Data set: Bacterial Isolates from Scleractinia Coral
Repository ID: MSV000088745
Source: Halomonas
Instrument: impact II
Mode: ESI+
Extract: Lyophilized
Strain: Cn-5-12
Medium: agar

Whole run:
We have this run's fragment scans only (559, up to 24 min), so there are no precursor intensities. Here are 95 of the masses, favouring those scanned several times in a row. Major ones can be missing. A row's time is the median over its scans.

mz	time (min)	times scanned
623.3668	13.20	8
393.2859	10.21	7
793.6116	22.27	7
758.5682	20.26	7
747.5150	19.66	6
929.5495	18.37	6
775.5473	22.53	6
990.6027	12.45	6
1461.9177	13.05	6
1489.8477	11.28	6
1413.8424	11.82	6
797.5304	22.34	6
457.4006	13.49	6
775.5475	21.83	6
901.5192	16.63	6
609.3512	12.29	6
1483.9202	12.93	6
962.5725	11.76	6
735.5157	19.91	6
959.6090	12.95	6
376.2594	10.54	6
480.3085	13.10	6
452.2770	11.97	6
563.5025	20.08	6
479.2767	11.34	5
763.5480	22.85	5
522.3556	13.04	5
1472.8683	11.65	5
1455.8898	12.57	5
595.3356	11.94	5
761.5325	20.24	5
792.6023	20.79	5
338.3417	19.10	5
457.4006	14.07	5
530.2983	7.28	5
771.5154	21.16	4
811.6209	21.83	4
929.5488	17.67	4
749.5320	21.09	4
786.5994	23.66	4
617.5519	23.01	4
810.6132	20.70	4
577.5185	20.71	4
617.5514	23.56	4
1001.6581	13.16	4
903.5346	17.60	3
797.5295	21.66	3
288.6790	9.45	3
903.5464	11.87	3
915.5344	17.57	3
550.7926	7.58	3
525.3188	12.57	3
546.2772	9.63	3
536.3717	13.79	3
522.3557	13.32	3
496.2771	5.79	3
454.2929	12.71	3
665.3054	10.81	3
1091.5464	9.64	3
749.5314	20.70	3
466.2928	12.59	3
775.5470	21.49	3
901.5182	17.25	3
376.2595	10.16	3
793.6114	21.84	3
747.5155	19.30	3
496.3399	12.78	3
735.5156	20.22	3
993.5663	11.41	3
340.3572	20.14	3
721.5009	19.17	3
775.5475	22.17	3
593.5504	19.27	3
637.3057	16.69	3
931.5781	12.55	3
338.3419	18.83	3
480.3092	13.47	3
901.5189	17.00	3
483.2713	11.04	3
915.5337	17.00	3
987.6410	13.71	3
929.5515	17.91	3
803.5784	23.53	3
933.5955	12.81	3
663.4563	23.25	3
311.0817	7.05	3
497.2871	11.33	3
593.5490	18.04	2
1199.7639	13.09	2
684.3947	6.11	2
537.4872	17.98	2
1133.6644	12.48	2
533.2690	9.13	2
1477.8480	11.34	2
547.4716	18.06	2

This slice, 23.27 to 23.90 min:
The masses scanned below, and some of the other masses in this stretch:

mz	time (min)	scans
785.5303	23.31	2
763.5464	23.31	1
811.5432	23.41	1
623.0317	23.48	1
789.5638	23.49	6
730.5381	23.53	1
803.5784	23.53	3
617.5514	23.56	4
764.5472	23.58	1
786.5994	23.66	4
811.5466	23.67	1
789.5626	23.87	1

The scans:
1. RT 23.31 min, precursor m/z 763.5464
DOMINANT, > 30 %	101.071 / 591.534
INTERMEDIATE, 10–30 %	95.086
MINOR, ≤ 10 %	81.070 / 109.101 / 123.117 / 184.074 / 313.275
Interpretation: Best ion formula, uncertain: C41H80O10P+. A better scan would help confirm this.

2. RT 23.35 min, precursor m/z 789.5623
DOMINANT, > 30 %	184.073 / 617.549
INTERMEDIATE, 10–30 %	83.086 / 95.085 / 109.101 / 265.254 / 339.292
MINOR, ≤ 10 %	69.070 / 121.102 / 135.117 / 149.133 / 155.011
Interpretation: Fragments with one fitting formula: 149.133 C11H17+, 135.117 C10H15+, 109.101 C8H13+, 95.085 C7H11+, 83.086 C6H11+. Formula: undetermined. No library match.

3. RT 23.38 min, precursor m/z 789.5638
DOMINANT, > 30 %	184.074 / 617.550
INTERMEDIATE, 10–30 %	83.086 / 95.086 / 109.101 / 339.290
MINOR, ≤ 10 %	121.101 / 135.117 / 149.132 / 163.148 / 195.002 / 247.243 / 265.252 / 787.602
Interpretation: Fragments with one fitting formula: 135.117 C10H15+, 121.101 C9H13+, 109.101 C8H13+, 95.086 C7H11+, 83.086 C6H11+. Formula: undetermined. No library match.

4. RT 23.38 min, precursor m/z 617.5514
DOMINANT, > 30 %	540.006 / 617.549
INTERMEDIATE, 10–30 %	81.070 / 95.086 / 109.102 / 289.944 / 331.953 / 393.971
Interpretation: Fragments with one fitting formula: 109.102 C8H13+, 95.086 C7H11+, 81.070 C6H9+. Formula: undetermined. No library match.

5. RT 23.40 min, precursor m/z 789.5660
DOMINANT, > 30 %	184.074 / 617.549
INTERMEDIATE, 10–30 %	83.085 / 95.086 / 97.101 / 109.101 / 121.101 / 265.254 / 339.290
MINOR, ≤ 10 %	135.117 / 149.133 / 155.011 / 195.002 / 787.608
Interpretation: Fragments with one fitting formula: 135.117 C10H15+, 121.101 C9H13+, 109.101 C8H13+, 97.101 C7H13+, 95.086 C7H11+, 83.085 C6H11+. Formula: undetermined. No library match.

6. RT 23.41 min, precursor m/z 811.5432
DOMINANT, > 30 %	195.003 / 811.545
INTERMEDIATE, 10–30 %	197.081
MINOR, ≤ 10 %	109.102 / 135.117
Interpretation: Best ion formula, uncertain: C43H81NaO10P+.
Annotated peaks: 811.545 = C43H81NaO10P+ precursor; 197.081 = C10H13O4+; 195.003 = C3H9NaO6P+; 135.117 = C10H15+

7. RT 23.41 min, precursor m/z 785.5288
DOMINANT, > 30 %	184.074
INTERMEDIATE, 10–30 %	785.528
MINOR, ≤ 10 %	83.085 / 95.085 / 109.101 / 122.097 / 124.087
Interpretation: Fragments with one fitting formula: 122.097 C8H12N+, 109.101 C8H13+, 95.085 C7H11+, 83.085 C6H11+. Formula: undetermined. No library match.

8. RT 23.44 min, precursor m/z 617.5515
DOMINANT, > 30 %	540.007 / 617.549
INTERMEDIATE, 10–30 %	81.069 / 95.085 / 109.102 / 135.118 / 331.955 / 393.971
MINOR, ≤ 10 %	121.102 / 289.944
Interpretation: Fragments with one fitting formula: 121.102 C9H13+, 109.102 C8H13+, 95.085 C7H11+, 81.069 C6H9+. Formula: undetermined. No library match.

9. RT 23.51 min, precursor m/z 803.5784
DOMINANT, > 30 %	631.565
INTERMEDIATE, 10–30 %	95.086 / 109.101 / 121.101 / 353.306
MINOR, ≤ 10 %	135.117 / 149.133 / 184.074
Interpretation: Best ion formula, uncertain: C44H84O10P+.
Annotated peaks: 631.565 = C41H75O4+; 353.306 = C22H41O3+; 149.133 = C11H17+; 135.117 = C10H15+; 121.101 = C9H13+; 109.101 = C8H13+; 95.086 = C7H11+

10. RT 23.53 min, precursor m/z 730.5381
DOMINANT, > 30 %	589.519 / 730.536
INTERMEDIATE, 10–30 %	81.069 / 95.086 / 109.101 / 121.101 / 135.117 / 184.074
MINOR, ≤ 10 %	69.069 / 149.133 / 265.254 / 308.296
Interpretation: The ion is C40H77NO8P+. Confidence 1.00. Class: Glycerophospholipids.
Annotated peaks: 730.536 = C40H77NO8P+ precursor; 589.519 = C38H69O4+; 149.133 = C11H17+; 135.117 = C10H15+; 121.101 = C9H13+; 109.101 = C8H13+; 95.086 = C7H11+; 81.069 = C6H9+; 69.069 = C5H9+

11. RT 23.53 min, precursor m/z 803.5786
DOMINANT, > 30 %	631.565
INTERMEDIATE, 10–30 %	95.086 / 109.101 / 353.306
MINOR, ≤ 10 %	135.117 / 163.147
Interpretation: Best ion formula, uncertain: C44H84O10P+.
Annotated peaks: 631.565 = C41H75O4+; 353.306 = C22H41O3+; 163.147 = C12H19+; 135.117 = C10H15+; 109.101 = C8H13+; 95.086 = C7H11+

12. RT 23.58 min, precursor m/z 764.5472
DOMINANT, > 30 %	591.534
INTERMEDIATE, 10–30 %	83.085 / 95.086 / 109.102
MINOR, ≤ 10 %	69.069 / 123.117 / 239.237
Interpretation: Fragments with one fitting formula: 123.117 C9H15+, 109.102 C8H13+, 95.086 C7H11+, 83.085 C6H11+. Formula: undetermined. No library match.

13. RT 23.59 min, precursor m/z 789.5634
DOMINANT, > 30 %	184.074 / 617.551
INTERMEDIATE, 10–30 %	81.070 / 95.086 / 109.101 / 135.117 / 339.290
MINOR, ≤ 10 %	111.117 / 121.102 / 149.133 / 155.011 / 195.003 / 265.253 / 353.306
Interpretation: Fragments with one fitting formula: 135.117 C10H15+, 121.102 C9H13+, 111.117 C8H15+, 109.101 C8H13+, 95.086 C7H11+, 81.070 C6H9+. Formula: undetermined. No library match.

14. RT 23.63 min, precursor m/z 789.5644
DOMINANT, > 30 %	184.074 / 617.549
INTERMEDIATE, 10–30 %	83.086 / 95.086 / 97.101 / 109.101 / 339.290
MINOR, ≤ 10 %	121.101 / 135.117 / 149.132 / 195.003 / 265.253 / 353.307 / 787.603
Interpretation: Fragments with one fitting formula: 149.132 C11H17+, 135.117 C10H15+, 121.101 C9H13+, 109.101 C8H13+, 97.101 C7H13+, 95.086 C7H11+, 83.086 C6H11+. Formula: undetermined. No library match.

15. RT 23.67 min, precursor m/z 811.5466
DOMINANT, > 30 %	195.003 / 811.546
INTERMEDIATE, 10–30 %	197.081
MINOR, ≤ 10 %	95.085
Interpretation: Best ion formula, uncertain: C43H81NaO10P+.
Annotated peaks: 811.546 = C43H81NaO10P+ precursor; 197.081 = C10H13O4+; 195.003 = C3H9NaO6P+

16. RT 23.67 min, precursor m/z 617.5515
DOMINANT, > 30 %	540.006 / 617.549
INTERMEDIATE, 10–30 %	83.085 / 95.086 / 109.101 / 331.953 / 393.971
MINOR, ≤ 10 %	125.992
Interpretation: Fragments with one fitting formula: 109.101 C8H13+, 95.086 C7H11+, 83.085 C6H11+. Formula: undetermined. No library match.

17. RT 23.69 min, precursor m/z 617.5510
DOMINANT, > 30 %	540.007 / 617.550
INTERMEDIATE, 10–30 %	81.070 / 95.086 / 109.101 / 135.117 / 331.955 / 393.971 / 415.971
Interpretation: Fragments with one fitting formula: 135.117 C10H15+, 109.101 C8H13+, 95.086 C7H11+, 81.070 C6H9+. Formula: undetermined. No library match.

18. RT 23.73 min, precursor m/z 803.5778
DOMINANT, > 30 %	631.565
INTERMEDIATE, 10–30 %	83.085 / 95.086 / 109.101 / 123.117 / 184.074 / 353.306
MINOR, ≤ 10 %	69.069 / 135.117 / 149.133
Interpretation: Best ion formula, uncertain: C44H84O10P+.
Annotated peaks: 631.565 = C41H75O4+; 353.306 = C22H41O3+; 149.133 = C11H17+; 135.117 = C10H15+; 123.117 = C9H15+; 109.101 = C8H13+; 95.086 = C7H11+; 83.085 = C6H11+; 69.069 = C5H9+

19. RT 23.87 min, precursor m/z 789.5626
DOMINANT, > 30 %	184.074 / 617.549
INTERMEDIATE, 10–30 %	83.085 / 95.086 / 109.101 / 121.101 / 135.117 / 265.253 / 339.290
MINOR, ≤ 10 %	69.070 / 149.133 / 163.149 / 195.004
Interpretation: Fragments with one fitting formula: 135.117 C10H15+, 121.101 C9H13+, 109.101 C8H13+, 95.086 C7H11+, 83.085 C6H11+, 69.070 C5H9+. Formula: undetermined. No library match.

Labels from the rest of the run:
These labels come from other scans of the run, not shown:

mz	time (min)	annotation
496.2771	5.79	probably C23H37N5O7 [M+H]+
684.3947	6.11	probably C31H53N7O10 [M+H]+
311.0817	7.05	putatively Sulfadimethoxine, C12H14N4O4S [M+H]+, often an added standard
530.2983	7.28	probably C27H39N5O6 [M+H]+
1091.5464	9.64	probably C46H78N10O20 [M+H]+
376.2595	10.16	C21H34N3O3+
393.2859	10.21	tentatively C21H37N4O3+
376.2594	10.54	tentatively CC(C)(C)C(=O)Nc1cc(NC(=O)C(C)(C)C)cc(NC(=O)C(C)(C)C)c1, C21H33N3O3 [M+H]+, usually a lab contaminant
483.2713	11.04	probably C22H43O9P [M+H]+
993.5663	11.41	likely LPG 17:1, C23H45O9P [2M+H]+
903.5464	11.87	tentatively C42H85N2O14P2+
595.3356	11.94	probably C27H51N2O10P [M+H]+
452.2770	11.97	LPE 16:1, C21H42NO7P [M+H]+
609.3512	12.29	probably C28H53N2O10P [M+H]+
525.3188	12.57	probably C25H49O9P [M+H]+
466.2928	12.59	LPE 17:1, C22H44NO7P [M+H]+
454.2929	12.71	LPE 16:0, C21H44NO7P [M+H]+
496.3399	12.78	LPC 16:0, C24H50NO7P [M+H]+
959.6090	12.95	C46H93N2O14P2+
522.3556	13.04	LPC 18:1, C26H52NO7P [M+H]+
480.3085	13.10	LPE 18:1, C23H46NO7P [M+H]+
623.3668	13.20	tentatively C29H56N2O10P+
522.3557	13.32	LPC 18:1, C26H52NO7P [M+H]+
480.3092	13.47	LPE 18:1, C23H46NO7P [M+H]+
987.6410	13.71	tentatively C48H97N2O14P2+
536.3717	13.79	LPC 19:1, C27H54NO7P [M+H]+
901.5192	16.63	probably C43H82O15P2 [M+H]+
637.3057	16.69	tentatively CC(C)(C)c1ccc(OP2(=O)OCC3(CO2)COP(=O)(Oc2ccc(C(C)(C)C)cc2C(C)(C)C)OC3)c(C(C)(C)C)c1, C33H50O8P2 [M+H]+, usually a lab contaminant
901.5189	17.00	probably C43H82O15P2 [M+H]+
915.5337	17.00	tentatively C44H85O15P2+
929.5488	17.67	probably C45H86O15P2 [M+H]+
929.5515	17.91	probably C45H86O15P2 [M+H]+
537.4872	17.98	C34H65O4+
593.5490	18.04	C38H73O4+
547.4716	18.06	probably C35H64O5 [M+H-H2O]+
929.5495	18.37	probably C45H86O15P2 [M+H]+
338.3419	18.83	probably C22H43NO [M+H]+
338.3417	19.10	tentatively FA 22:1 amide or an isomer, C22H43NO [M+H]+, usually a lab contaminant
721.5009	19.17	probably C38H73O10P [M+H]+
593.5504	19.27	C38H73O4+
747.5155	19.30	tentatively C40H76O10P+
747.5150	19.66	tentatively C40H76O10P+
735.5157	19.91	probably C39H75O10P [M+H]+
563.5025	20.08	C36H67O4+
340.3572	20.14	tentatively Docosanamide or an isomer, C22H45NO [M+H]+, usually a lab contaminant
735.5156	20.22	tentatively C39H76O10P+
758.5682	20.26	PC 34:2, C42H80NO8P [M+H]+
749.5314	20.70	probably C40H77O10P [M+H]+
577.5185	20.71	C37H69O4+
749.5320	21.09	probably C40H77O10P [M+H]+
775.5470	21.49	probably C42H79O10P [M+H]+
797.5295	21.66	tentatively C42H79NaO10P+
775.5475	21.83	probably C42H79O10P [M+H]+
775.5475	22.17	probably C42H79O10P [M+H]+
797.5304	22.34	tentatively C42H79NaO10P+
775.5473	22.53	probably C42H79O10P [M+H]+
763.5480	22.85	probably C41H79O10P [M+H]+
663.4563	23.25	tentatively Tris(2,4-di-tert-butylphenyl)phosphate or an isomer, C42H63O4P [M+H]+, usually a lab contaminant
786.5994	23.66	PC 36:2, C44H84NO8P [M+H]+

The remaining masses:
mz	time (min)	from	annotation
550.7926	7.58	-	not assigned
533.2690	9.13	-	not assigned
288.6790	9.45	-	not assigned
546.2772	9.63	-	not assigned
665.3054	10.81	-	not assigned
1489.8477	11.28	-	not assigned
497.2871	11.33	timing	probably [M+H]+ of the molecule that gives 993.5663 (likely LPG 17:1)
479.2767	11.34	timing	probably [M+H-H2O]+ of the molecule that gives 993.5663 (likely LPG 17:1)
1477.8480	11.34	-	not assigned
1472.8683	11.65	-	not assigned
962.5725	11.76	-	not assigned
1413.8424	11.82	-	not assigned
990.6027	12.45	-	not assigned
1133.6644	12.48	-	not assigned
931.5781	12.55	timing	probably [2M+H]+ of the molecule that gives 466.2928 (LPE 17:1)
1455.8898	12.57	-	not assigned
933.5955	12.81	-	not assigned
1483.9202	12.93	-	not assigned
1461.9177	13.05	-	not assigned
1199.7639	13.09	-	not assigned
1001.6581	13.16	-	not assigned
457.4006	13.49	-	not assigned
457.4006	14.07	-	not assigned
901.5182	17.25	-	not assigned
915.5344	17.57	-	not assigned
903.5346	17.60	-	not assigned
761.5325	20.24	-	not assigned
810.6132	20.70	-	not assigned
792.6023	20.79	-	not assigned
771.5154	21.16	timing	probably [M+Na]+ of the molecule that gives 749.5320 (C40H77O10P)
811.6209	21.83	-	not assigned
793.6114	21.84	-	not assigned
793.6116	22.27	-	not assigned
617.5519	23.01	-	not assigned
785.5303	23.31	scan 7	not assigned
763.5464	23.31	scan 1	tentatively C41H80O10P+
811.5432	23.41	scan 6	tentatively C43H81NaO10P+
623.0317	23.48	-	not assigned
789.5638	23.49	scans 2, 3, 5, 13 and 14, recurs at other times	not assigned (perhaps background, or a peak's tail)
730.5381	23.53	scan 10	C40H77NO8P+
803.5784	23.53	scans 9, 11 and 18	tentatively C44H84O10P+
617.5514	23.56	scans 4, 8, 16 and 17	not assigned
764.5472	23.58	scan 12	not assigned
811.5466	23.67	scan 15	tentatively C43H81NaO10P+
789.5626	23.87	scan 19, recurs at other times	not assigned (perhaps background, or a peak's tail)

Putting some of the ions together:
- At 11.41 min, 3 masses probably come from one molecule, likely LPG 17:1 (C23H45O9P): 993.5663 [2M+H]+, 497.2871 [M+H]+ and 479.2767 [M+H-H2O]+.
- At 12.59 min, 2 masses probably come from one molecule, LPE 17:1 (C22H44NO7P): 466.2928 [M+H]+ and 931.5781 [2M+H]+.
- At 21.09 min, 2 masses probably come from one molecule, C40H77O10P: 749.5320 [M+H]+ and 771.5154 [M+Na]+.